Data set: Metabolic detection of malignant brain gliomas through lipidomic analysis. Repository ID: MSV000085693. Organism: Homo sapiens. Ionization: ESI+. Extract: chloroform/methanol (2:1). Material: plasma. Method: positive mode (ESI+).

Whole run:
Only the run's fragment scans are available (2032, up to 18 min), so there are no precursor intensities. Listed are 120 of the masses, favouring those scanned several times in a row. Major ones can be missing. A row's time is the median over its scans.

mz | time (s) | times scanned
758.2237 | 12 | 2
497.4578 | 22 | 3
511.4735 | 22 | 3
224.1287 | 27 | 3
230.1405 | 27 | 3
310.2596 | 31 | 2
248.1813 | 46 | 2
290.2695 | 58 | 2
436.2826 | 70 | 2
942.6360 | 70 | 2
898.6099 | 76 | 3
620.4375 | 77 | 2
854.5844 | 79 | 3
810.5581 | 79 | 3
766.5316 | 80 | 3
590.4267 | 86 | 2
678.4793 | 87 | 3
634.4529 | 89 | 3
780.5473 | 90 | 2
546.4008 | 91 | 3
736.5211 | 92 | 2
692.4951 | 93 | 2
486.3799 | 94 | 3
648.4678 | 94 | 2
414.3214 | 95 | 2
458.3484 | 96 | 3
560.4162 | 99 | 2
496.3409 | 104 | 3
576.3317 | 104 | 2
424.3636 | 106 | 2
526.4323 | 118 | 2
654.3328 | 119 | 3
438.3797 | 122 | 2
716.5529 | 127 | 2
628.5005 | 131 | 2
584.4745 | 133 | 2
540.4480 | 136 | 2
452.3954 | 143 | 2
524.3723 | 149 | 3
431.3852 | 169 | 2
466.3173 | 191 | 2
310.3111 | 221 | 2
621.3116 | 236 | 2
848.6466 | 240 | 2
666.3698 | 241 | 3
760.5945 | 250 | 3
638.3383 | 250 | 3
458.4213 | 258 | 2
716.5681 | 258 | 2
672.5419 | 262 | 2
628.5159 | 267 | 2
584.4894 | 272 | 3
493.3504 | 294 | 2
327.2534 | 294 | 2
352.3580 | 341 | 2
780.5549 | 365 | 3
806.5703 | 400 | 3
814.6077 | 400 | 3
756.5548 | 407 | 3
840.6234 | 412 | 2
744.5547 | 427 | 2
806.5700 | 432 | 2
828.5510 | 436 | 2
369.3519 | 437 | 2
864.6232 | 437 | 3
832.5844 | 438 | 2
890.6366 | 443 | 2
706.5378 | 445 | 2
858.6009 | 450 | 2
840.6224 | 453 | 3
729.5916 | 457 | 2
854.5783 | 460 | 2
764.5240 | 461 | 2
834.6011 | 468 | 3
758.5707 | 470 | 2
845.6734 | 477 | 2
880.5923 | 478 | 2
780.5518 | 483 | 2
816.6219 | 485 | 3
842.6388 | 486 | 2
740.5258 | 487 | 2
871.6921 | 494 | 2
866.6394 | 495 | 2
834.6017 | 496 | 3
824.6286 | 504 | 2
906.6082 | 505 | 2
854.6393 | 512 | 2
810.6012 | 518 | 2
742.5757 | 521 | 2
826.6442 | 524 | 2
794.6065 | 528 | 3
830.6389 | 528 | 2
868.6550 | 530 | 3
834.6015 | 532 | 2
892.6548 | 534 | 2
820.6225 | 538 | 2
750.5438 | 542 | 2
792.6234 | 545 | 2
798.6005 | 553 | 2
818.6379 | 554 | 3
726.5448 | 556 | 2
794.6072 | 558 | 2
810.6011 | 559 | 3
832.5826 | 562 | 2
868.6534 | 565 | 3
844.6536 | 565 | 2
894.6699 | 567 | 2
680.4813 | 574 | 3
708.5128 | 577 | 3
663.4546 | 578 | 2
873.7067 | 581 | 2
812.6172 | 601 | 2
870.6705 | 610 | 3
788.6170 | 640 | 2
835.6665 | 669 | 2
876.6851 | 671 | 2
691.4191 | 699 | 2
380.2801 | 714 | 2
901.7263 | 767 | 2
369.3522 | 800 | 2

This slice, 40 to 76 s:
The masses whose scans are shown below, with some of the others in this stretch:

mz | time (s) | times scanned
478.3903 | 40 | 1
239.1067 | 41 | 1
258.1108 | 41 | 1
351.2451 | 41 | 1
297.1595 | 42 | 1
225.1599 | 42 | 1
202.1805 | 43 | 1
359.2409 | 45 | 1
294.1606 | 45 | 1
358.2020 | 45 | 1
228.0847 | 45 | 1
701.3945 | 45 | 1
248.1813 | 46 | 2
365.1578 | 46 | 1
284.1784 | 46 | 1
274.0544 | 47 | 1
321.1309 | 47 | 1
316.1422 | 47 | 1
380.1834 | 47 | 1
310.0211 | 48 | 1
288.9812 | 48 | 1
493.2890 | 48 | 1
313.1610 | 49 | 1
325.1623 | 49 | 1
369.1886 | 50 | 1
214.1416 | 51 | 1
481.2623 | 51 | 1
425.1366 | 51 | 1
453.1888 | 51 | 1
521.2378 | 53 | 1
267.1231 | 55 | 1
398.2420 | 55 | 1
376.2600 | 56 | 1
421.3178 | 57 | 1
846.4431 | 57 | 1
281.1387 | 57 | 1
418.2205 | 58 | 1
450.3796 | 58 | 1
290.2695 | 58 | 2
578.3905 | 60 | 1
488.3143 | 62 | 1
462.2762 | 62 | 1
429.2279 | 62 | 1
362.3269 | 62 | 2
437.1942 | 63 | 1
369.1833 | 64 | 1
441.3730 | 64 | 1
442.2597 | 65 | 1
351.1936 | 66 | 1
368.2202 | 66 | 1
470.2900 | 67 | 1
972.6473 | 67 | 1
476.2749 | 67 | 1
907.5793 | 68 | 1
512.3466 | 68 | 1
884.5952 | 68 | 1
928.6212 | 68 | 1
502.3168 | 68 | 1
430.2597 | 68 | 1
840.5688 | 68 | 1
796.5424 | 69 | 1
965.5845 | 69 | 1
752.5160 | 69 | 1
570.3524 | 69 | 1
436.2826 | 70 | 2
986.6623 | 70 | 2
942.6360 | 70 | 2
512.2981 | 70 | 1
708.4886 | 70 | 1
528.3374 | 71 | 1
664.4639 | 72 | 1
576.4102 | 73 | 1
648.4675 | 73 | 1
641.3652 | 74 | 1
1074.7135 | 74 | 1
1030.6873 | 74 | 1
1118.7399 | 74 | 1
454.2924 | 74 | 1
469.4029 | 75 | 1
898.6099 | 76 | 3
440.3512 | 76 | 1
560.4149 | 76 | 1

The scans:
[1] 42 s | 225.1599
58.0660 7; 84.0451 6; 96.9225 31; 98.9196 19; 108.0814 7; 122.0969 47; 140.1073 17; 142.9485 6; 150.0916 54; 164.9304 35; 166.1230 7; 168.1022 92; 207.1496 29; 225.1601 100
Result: Likely formula C12H20N2O2 ([M+H]+, ion C12H21N2O2+). (p = 0.92).
Peak assignments:
- 225.1601 C12H21N2O2+ precursor
- 207.1496 C12H19N2O+
- 168.1022 C9H14NO2+
- 166.1230 C10H16NO+
- 150.0916 C9H12NO+
- 140.1073 C8H14NO+
- 122.0969 C8H12N+
- 108.0814 C7H10N+
- 84.0451 C4H6NO+
- 58.0660 C3H8N+

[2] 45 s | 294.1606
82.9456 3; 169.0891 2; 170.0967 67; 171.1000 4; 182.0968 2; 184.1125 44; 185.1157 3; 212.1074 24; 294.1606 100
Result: Putatively ondansetron (C18H19N3O, [M+H]+): Cc1nccn1CC1CCc2c(c3ccccc3n2C)C1=O.
Peak assignments:
- 294.1606 C18H20N3O+ precursor
- 212.1074 C14H14NO+ from *CC1CCc2c(c3ccccc3n2C)C1=O
- 184.1125 C13H14N+
- 182.0968 C13H12N+
- 170.0967 C12H12N+

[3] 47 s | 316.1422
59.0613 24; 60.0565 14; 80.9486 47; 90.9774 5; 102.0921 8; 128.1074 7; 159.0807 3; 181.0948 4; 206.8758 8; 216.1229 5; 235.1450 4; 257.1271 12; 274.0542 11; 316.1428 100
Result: Comes out with scan 2, and together they fit one molecule, C18H19N3O, as [M+H]+ there and [M+Na]+ here. That would make the ion C18H19N3NaO+.

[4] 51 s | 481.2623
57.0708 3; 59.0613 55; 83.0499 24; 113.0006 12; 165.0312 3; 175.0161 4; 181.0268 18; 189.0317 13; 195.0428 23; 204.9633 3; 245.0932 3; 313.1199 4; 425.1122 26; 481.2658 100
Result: Tentative composition C20H42NaO11+. Another ion of the same compound would help confirm this. (p = 0.55).
Peak assignments:
- 481.2658 C20H42NaO11+ precursor
- 83.0499 C5H7O+
- 57.0708 C4H9+

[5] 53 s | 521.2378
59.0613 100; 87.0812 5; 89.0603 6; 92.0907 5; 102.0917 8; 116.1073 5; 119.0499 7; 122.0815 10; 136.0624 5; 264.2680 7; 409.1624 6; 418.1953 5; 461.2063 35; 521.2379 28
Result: Small ions: 122.0815 C4H12NO3+, 116.1073 C6H14NO+, 102.0917 C5H12NO+, 89.0603 C4H9O2+, 87.0812 C5H11O+, 59.0613 C2H7N2+. No formula scored well. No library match.

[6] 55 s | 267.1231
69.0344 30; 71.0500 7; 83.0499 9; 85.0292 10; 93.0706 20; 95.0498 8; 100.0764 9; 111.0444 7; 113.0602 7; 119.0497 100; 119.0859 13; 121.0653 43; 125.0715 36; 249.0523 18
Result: Composition C14H19O5+; not identified further. (p = 1.00).
Peak assignments:
- 121.0653 C8H9O+
- 119.0859 C9H11+
- 119.0497 C8H7O+
- 113.0602 C6H9O2+
- 111.0444 C6H7O2+
- 95.0498 C6H7O+
- 93.0706 C7H9+
- 85.0292 C4H5O2+
- 83.0499 C5H7O+
- 71.0500 C4H7O+
- 69.0344 C4H5O+

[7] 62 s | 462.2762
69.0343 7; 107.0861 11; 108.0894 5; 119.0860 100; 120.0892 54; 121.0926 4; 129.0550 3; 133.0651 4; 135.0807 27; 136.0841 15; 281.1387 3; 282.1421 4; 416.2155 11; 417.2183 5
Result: Small ions: 119.0860 C9H11+, 107.0861 C8H11+, 69.0343 C4H5O+. Tentative formulas, best first: C28H36N3O3+ 0.45. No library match.

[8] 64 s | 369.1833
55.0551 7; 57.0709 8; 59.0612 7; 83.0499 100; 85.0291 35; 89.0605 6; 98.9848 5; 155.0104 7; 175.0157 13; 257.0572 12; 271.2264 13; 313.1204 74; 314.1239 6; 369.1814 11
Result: Precursor loses C4H8 to 313.1204. Small ions: 89.0605 C4H9O2+, 85.0291 C4H5O2+, 83.0499 C5H7O+, 59.0612 C2H7N2+, 57.0709 C4H9+, 55.0551 C4H7+. No formula scored well. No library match.

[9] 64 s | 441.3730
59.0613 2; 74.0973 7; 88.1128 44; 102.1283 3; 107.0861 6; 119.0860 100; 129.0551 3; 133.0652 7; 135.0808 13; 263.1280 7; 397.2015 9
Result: Small ions: 119.0860 C9H11+, 107.0861 C8H11+, 88.1128 C5H14N+, 74.0973 C4H12N+. No formula scored well. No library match.

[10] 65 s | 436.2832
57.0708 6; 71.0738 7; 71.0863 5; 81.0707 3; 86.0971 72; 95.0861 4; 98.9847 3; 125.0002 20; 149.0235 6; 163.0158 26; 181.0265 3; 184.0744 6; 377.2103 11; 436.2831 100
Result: Tentative composition C21H43NO6P+. Another ion of the same compound would help confirm this. (p = 0.85).
Peak assignments:
- 436.2831 C21H43NO6P+ precursor
- 377.2103 C18H34O6P+
- 184.0744 C5H15NO4P+
- 181.0265 C5H10O5P+
- 163.0158 C5H8O4P+
- 149.0235 C8H5O3+
- 125.0002 C2H6O4P+
- 98.9847 H4O4P+
- 95.0861 C7H11+
- 86.0971 C5H12N+
- 71.0863 C5H11+
- 57.0708 C4H9+

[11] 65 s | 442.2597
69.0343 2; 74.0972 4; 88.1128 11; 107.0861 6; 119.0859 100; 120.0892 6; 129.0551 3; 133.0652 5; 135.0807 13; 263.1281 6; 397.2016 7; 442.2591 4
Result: Tentative formulas, best first: C26H36NO5+ 0.85. Under C26H36NO5+: assigned product ions: 397.2016 C24H29O5+, 263.1281 C15H19O4+, 135.0807 C9H11O+, 133.0652 C9H9O+, 119.0859 C9H11+, 107.0861 C8H11+, 88.1128 C5H14N+. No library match.

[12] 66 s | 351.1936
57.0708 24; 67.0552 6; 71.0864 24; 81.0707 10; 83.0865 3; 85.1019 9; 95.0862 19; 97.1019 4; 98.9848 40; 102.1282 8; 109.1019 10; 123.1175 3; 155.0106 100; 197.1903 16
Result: A weak lead: LPA 13:0, C16H33O7P, [M+H-H2O]+. (p = 0.53).
Peak assignments:
- 197.1903 C13H25O+
- 155.0106 C3H8O5P+
- 109.1019 C8H13+
- 98.9848 H4O4P+
- 97.1019 C7H13+
- 95.0862 C7H11+
- 85.1019 C6H13+
- 81.0707 C6H9+
- 71.0864 C5H11+
- 67.0552 C5H7+
- 57.0708 C4H9+

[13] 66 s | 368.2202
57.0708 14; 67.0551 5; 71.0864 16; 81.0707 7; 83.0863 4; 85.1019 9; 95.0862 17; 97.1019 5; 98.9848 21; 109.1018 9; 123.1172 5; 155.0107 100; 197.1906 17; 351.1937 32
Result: Tentative composition C16H35NO6P+. Another ion of the same compound would help confirm this. (p = 0.61).
Peak assignments:
- 351.1937 C16H32O6P+
- 197.1906 C13H25O+
- 155.0107 C3H8O5P+
- 123.1172 C9H15+
- 109.1018 C8H13+
- 98.9848 H4O4P+
- 97.1019 C7H13+
- 95.0862 C7H11+
- 85.1019 C6H13+
- 81.0707 C6H9+
- 71.0864 C5H11+
- 67.0551 C5H7+
- 57.0708 C4H9+

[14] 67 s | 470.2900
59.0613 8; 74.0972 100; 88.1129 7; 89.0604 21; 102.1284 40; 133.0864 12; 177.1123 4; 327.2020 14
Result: Small ions: 133.0864 C6H13O3+, 102.1284 C6H16N+, 89.0604 C4H9O2+, 88.1129 C5H14N+, 74.0972 C4H12N+, 59.0613 C2H7N2+. Commonly read as 89.0604 (polyethylene glycol unit), though other structures fit. No formula scored well. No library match. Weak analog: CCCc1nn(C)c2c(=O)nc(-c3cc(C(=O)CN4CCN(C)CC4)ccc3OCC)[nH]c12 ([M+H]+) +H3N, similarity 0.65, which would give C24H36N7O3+.

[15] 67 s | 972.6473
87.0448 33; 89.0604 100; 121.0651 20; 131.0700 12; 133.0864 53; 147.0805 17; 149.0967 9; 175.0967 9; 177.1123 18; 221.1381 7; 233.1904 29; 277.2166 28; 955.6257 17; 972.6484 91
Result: Likely formula C48H90O18 ([M+NH4]+, ion C48H94NO18+). (p = 0.70).
Peak assignments:
- 972.6484 C48H94NO18+ precursor
- 955.6257 C48H91O18+
- 277.2166 C18H29O2+
- 233.1904 C16H25O+
- 177.1123 C8H17O4+
- 175.0967 C8H15O4+
- 149.0967 C10H13O+
- 147.0805 C10H11O+
- 133.0864 C6H13O3+
- 131.0700 C6H11O3+
- 121.0651 C8H9O+
- 89.0604 C4H9O2+
- 87.0448 C4H7O2+
Possible structures for C48H90O18 [M+NH4]+ (probability):
- CC(C)(C)CC(C)(C)c1ccc(OCCOCCOCCOCCOCCOCCOCCOCCOCCOCCOCCOCCOCCOCCOCCOCCOCCO)cc1 (0.41)
- CCCCCCCCc1ccc(OCCOCCOCCOCCOCCOCCOCCOCCOCCOCCOCCOCCOCCOCCOCCOCCOCCO)cc1 (0.09)
- not listed (0.50)

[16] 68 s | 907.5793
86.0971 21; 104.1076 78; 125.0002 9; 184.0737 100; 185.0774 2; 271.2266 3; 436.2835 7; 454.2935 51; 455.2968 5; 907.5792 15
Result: Tentative composition C42H89N2O14P2+. (p = 0.84). Likely class: Glycerophospholipids.
Peak assignments:
- 907.5792 C42H89N2O14P2+ precursor
- 436.2835 C21H43NO6P+
- 184.0737 C5H15NO4P+
- 125.0002 C2H6O4P+
- 104.1076 C5H14NO+
- 86.0971 C5H12N+

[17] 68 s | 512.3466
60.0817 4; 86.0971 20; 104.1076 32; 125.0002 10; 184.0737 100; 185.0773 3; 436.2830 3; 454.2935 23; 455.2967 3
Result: Small ions: 104.1076 C5H14NO+, 86.0971 C5H12N+. Commonly read as 104.1076 (choline), though other structures fit. No formula scored well. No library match.

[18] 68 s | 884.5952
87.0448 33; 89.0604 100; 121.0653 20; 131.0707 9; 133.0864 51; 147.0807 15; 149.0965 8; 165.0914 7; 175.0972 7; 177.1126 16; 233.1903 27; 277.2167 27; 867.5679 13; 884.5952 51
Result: Tentatively CC(C)(C)CC(C)(C)c1ccc(OCCOCCOCCOCCOCCOCCOCCOCCOCCOCCOCCOCCOCCOCCOCCO)cc1 (C44H82O16, [M+NH4]+). (p = 0.56).
Peak assignments:
- 884.5952 C44H86NO16+ precursor
- 867.5679 C44H83O16+
- 277.2167 C18H29O2+
- 233.1903 C16H25O+
- 177.1126 C8H17O4+
- 175.0972 C8H15O4+
- 165.0914 C10H13O2+
- 149.0965 C10H13O+
- 147.0807 C10H11O+
- 133.0864 C6H13O3+
- 131.0707 C6H11O3+
- 121.0653 C8H9O+
- 89.0604 C4H9O2+
- 87.0448 C4H7O2+
Possible structures for C44H82O16 [M+NH4]+ (probability):
- CC(C)(C)CC(C)(C)c1ccc(OCCOCCOCCOCCOCCOCCOCCOCCOCCOCCOCCOCCOCCOCCOCCO)cc1 (0.56)
- not listed (0.44)

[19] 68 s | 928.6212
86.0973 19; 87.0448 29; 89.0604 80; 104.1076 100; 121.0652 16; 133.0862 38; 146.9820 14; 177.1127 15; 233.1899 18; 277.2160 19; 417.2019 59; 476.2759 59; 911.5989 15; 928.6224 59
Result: Tentative composition C46H90NO17+. A better scan would help confirm this. (p = 0.76).
Peak assignments:
- 928.6224 C46H90NO17+ precursor
- 911.5989 C46H87O17+
- 417.2019 C19H31NO9+•
- 177.1127 C8H17O4+
- 133.0862 C6H13O3+
- 121.0652 C8H9O+
- 89.0604 C4H9O2+
- 87.0448 C4H7O2+

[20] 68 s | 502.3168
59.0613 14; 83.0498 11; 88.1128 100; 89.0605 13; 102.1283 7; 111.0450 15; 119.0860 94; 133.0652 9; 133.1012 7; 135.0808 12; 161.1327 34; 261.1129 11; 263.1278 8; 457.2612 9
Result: Composition C29H44NO6+; not identified further. A better scan would help confirm this. (p = 0.92).
Peak assignments:
- 457.2612 C27H37O6+
- 261.1129 C15H17O4+
- 161.1327 C12H17+
- 135.0808 C9H11O+
- 133.1012 C10H13+
- 133.0652 C9H9O+
- 119.0860 C9H11+
- 111.0450 C6H7O2+
- 83.0498 C5H7O+

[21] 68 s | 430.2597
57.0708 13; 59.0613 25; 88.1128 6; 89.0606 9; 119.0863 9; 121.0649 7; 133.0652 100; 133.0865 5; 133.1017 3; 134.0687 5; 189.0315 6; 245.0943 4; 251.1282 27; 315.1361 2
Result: Tentative composition C25H36NO5+. (p = 0.66).
Peak assignments:
- 251.1282 C14H19O4+
- 133.0652 C9H9O+
- 121.0649 C8H9O+
- 119.0863 C9H11+
- 88.1128 C5H14N+
- 57.0708 C4H9+

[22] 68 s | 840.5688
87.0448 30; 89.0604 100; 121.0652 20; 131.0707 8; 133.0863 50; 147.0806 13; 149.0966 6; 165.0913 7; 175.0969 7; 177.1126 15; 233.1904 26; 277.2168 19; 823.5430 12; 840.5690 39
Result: Likely formula C42H78O15 ([M+NH4]+, ion C42H82NO15+). (p = 0.73).
Peak assignments:
- 840.5690 C42H82NO15+ precursor
- 823.5430 C42H79O15+
- 277.2168 C18H29O2+
- 233.1904 C16H25O+
- 177.1126 C8H17O4+
- 175.0969 C8H15O4+
- 165.0913 C10H13O2+
- 149.0966 C10H13O+
- 147.0806 C10H11O+
- 133.0863 C6H13O3+
- 131.0707 C6H11O3+
- 121.0652 C8H9O+
- 89.0604 C4H9O2+
- 87.0448 C4H7O2+

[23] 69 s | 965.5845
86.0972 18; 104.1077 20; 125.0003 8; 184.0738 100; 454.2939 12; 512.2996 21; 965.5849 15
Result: Small ions: 104.1077 C5H14NO+, 86.0972 C5H12N+. Commonly read as 104.1077 (choline), though other structures fit. No formula scored well. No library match.

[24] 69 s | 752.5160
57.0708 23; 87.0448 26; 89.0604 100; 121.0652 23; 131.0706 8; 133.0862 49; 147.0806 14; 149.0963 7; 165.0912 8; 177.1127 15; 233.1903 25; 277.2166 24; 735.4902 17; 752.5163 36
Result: [M+NH4]+ of C38H70O13, probably CC(C)(C)CC(C)(C)c1ccc(OCCOCCOCCOCCOCCOCCOCCOCCOCCOCCOCCOCCO)cc1. (p = 0.74).
Peak assignments:
- 752.5163 C38H74NO13+ precursor
- 735.4902 C38H71O13+
- 277.2166 C18H29O2+ from *CCOCCOc1ccc(C(C)(C)CC(C)(C)C)cc1
- 233.1903 C16H25O+ from *CCOc1ccc(C(C)(C)CC(C)(C)C)cc1
- 177.1127 C8H17O4+ from *CCOCCOCCOCCO
- 165.0912 C10H13O2+
- 149.0963 C10H13O+
- 147.0806 C10H11O+
- 133.0862 C6H13O3+ from *CCOCCOCCO
- 131.0706 C6H11O3+
- 121.0652 C8H9O+
- 89.0604 C4H9O2+ from *CCOCCO
- 87.0448 C4H7O2+
- 57.0708 C4H9+ from *C(C)(C)C
Possible structures for C38H70O13 [M+NH4]+ (probability):
- CC(C)(C)CC(C)(C)c1ccc(OCCOCCOCCOCCOCCOCCOCCOCCOCCOCCOCCOCCO)cc1 (0.74)
- CCCCCCCCc1ccc(OCCOCCOCCOCCOCCOCCOCCOCCOCCOCCOCCOCCO)cc1 (0.04)
- not listed (0.22)

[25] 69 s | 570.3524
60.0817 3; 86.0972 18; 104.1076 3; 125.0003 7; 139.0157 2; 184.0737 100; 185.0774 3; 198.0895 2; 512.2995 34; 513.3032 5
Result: Small ions: 86.0972 C5H12N+. Tentative formulas, best first: C30H49N3NaO6+ 0.14. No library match.

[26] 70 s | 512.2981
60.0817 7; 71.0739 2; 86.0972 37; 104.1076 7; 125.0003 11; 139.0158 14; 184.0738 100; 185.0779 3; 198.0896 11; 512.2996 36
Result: A weak lead: PC 15:0;O, C23H46NO9P, [M+H]+. (p = 0.68).
Peak assignments:
- 512.2996 C23H47NO9P+ precursor
- 198.0896 C6H17NO4P+
- 184.0738 C5H15NO4P+
- 139.0158 C3H8O4P+
- 125.0003 C2H6O4P+
- 104.1076 C5H14NO+
- 86.0972 C5H12N+
- 60.0817 C3H10N+

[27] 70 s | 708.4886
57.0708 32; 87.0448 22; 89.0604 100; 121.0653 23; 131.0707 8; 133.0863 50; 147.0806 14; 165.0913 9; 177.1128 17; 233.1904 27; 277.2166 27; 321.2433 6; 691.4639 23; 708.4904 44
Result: Tentatively Octoxynol-11, CC(C)(C)CC(C)(C)c1ccc(OCCOCCOCCOCCOCCOCCOCCOCCOCCOCCOCCO)cc1 (C36H66O12, [M+NH4]+). (p = 0.64).
Peak assignments:
- 708.4904 C36H70NO12+ precursor
- 691.4639 C36H67O12+
- 321.2433 C20H33O3+
- 277.2166 C18H29O2+
- 233.1904 C16H25O+
- 177.1128 C8H17O4+
- 165.0913 C10H13O2+
- 147.0806 C10H11O+
- 133.0863 C6H13O3+
- 131.0707 C6H11O3+
- 121.0653 C8H9O+
- 89.0604 C4H9O2+
- 87.0448 C4H7O2+
- 57.0708 C4H9+
Possible structures for C36H66O12 [M+NH4]+ (probability):
- Octoxynol-11, CC(C)(C)CC(C)(C)c1ccc(OCCOCCOCCOCCOCCOCCOCCOCCOCCOCCOCCO)cc1 (0.64)
- CCCCCCCCc1ccc(OCCOCCOCCOCCOCCOCCOCCOCCOCCOCCOCCO)cc1 (0.03)
- not listed (0.33)

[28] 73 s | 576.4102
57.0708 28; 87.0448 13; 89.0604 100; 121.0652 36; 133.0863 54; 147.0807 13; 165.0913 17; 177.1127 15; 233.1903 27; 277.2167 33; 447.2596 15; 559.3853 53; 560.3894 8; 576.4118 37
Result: Tentatively Anapoe-X-114, CC(C)(C)CC(C)(C)c1ccc(OCCOCCOCCOCCOCCOCCOCCOCCO)cc1 (C30H54O9, [M+NH4]+). (p = 0.54).
Peak assignments:
- 576.4118 C30H58NO9+ precursor
- 559.3853 C30H55O9+
- 447.2596 C22H39O9+
- 277.2167 C18H29O2+
- 233.1903 C16H25O+
- 177.1127 C8H17O4+
- 165.0913 C10H13O2+
- 147.0807 C10H11O+
- 133.0863 C6H13O3+
- 121.0652 C8H9O+
- 89.0604 C4H9O2+
- 87.0448 C4H7O2+
- 57.0708 C4H9+
Possible structures for C30H54O9 [M+NH4]+ (probability):
- Anapoe-X-114, CC(C)(C)CC(C)(C)c1ccc(OCCOCCOCCOCCOCCOCCOCCOCCO)cc1 (0.54)
- CCCCCCCCc1ccc(OCCOCCOCCOCCOCCOCCOCCOCCO)cc1 (0.11)
- not listed (0.35)

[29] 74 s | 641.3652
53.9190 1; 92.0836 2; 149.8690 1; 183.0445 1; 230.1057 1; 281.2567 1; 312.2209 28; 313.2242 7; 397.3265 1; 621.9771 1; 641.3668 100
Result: Tentative composition C32H58KO10+. Another ion of the same compound would help confirm this.

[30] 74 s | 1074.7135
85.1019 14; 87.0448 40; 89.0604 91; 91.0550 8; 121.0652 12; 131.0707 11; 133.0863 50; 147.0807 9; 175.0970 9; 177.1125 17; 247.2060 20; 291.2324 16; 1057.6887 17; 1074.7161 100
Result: Precursor loses NH3 to 1057.6887. Small ions: 131.0707 C6H11O3+, 121.0652 C8H9O+, 91.0550 C7H7+, 89.0604 C4H9O2+, 87.0448 C4H7O2+, 85.1019 C6H13+. Commonly read as 89.0604 (polyethylene glycol unit), though other structures fit. No formula scored well. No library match.

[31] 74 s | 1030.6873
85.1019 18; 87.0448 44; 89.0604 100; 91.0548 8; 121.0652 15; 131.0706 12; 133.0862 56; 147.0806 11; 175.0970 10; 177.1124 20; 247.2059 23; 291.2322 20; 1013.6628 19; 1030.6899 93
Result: [M+NH4]+ of C51H96O19, probably CCCCCCCCCc1ccc(OCCOCCOCCOCCOCCOCCOCCOCCOCCOCCOCCOCCOCCOCCOCCOCCOCCOCCO)cc1. (p = 0.74).
Peak assignments:
- 1030.6899 C51H100NO19+ precursor
- 1013.6628 C51H97O19+
- 291.2322 C19H31O2+ from *CCOCCOc1ccc(CCCCCCCCC)cc1
- 247.2059 C17H27O+ from *CCOc1ccc(CCCCCCCCC)cc1
- 177.1124 C8H17O4+ from *CCOCCOCCOCCO
- 175.0970 C8H15O4+
- 147.0806 C10H11O+
- 133.0862 C6H13O3+ from *CCOCCOCCO
- 131.0706 C6H11O3+
- 121.0652 C8H9O+
- 91.0548 C7H7+ benzyl/tropylium
- 89.0604 C4H9O2+ from *CCOCCO
- 87.0448 C4H7O2+
- 85.1019 C6H13+ from *CCCCCC
Possible structures for C51H96O19 [M+NH4]+ (probability):
- CCCCCCCCCc1ccc(OCCOCCOCCOCCOCCOCCOCCOCCOCCOCCOCCOCCOCCOCCOCCOCCOCCOCCO)cc1 (0.74)
- not listed (0.26)

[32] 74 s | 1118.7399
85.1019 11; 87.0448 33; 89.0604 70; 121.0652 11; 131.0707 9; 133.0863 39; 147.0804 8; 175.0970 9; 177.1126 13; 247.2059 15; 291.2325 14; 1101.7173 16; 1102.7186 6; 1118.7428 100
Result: Precursor loses NH3 to 1101.7173. Small ions: 131.0707 C6H11O3+, 121.0652 C8H9O+, 89.0604 C4H9O2+, 87.0448 C4H7O2+, 85.1019 C6H13+. Commonly read as 89.0604 (polyethylene glycol unit), though other structures fit. No formula scored well. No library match.

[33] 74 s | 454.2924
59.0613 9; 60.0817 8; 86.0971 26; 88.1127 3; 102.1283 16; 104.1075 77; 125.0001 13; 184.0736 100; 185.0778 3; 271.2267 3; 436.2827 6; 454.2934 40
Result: lysophosphatidylcholine; LPC 13:0; C21H44NO7P; [M+H]+.
Peak assignments:
- 454.2934 C21H45NO7P+ precursor
- 436.2827 C21H43NO6P+
- 184.0736 C5H15NO4P+
- 125.0001 C2H6O4P+
- 104.1075 C5H14NO+
- 102.1283 C6H16N+
- 86.0971 C5H12N+
- 60.0817 C3H10N+

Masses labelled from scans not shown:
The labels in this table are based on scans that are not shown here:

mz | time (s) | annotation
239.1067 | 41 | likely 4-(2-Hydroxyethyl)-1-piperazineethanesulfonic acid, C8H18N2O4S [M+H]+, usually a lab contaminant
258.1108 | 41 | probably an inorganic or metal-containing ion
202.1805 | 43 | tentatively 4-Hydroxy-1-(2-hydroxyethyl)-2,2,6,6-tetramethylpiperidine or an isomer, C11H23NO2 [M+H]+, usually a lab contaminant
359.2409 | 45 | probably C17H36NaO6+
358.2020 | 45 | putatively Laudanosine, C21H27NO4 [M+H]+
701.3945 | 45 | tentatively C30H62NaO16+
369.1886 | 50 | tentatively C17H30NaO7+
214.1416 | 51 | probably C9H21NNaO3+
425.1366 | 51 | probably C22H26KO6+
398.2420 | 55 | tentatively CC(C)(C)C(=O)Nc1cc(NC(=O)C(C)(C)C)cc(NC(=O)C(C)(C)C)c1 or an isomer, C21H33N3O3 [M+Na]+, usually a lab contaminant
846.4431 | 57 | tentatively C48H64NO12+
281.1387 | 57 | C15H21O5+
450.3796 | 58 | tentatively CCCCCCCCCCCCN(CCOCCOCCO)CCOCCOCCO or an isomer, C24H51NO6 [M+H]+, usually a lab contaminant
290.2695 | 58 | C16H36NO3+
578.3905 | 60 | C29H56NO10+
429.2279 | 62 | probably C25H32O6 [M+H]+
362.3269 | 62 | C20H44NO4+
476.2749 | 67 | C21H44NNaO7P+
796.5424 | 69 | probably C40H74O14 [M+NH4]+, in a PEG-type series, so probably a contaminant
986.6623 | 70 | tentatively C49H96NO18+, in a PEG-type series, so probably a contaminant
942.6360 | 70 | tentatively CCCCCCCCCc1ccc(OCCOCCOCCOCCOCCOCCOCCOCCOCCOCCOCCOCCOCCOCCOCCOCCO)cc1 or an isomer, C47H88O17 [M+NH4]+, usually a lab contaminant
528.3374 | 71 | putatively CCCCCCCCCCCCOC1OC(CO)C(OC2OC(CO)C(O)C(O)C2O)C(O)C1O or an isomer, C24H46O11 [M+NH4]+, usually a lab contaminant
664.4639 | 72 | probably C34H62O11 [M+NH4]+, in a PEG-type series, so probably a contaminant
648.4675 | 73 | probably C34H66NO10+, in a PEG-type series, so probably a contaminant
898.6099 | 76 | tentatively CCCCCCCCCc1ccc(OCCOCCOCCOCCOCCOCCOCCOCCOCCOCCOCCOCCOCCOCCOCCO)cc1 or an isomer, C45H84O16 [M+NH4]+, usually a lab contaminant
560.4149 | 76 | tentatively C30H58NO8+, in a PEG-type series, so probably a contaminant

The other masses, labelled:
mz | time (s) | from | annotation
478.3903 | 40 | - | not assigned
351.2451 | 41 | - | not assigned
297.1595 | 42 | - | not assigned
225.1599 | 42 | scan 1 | probably C12H20N2O2 [M+H]+
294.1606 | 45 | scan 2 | putatively ondansetron, C18H19N3O [M+H]+
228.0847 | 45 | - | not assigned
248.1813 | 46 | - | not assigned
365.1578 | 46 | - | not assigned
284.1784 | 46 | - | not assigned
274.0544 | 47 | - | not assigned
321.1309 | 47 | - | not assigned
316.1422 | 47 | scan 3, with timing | probably [M+Na]+ of the molecule that gives 294.1606 (putatively ondansetron)
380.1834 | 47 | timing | probably [M+Na]+ of the molecule that gives 358.2020 (putatively Laudanosine)
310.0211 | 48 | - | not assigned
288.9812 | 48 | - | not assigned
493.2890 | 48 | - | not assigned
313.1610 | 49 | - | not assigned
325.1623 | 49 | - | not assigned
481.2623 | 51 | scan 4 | tentatively C20H42NaO11+
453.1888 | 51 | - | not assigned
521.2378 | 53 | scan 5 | not assigned
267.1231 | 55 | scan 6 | C14H19O5+
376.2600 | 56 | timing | probably [M+H]+ of the molecule that gives 398.2420 (C21H33N3O3), usually a lab contaminant
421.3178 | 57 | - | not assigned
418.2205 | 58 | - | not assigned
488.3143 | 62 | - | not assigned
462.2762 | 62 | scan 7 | not assigned
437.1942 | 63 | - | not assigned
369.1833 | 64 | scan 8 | not assigned
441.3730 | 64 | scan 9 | not assigned
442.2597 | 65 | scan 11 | not assigned
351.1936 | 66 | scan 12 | tentatively LPA 13:0, C16H33O7P [M+H-H2O]+
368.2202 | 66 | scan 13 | tentatively C16H35NO6P+
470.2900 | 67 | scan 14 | not assigned
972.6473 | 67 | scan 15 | probably C48H90O18 [M+NH4]+, in a PEG-type series, so probably a contaminant
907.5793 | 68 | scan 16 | tentatively C42H89N2O14P2+
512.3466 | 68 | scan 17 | not assigned
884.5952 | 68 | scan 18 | tentatively CC(C)(C)CC(C)(C)c1ccc(OCCOCCOCCOCCOCCOCCOCCOCCOCCOCCOCCOCCOCCOCCOCCO)cc1, C44H82O16 [M+NH4]+, usually a lab contaminant
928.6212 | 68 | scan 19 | tentatively C46H90NO17+, in a PEG-type series, so probably a contaminant
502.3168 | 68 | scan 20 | probably C29H44NO6+
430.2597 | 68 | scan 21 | tentatively C25H36NO5+
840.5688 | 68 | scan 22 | probably C42H78O15 [M+NH4]+, in a PEG-type series, so probably a contaminant
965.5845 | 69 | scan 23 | not assigned
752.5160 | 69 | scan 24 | likely CC(C)(C)CC(C)(C)c1ccc(OCCOCCOCCOCCOCCOCCOCCOCCOCCOCCOCCOCCO)cc1, C38H70O13 [M+NH4]+, usually a lab contaminant
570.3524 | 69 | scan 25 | not assigned
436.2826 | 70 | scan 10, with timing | probably [M+H-H2O]+ of the molecule that gives 454.2924 (LPC 13:0)
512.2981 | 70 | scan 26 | tentatively PC 15:0;O, C23H46NO9P [M+H]+
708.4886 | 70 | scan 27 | tentatively Octoxynol-11, C36H66O12 [M+NH4]+, usually a lab contaminant
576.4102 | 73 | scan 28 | tentatively Anapoe-X-114, C30H54O9 [M+NH4]+, usually a lab contaminant
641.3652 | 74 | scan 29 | tentatively C32H58KO10+
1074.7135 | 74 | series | likely an ethoxylated polymer, one of a series with steps of C2H4O
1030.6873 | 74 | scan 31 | likely CCCCCCCCCc1ccc(OCCOCCOCCOCCOCCOCCOCCOCCOCCOCCOCCOCCOCCOCCOCCOCCOCCOCCO)cc1, C51H96O19 [M+NH4]+, usually a lab contaminant
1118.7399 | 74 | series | likely an ethoxylated polymer, one of a series with steps of C2H4O
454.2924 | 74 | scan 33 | LPC 13:0, C21H44NO7P [M+H]+
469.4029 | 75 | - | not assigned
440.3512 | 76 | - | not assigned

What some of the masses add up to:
- At 45 s, 2 masses probably come from one molecule, putatively ondansetron (C18H19N3O): 294.1606 [M+H]+ and 316.1422 [M+Na]+.
- At 45 s, 2 masses probably come from one molecule, putatively Laudanosine (C21H27NO4): 358.2020 [M+H]+ and 380.1834 [M+Na]+.
- At 55 s, 2 masses probably come from one molecule, tentatively CC(C)(C)C(=O)Nc1cc(NC(=O)C(C)(C)C)cc(NC(=O)C(C)(C)C)c1 or an isomer (C21H33N3O3), usually a lab contaminant: 398.2420 [M+Na]+ and 376.2600 [M+H]+.
- At 74 s, 2 masses probably come from one molecule, LPC 13:0 (C21H44NO7P): 454.2924 [M+H]+ and 436.2826 [M+H-H2O]+.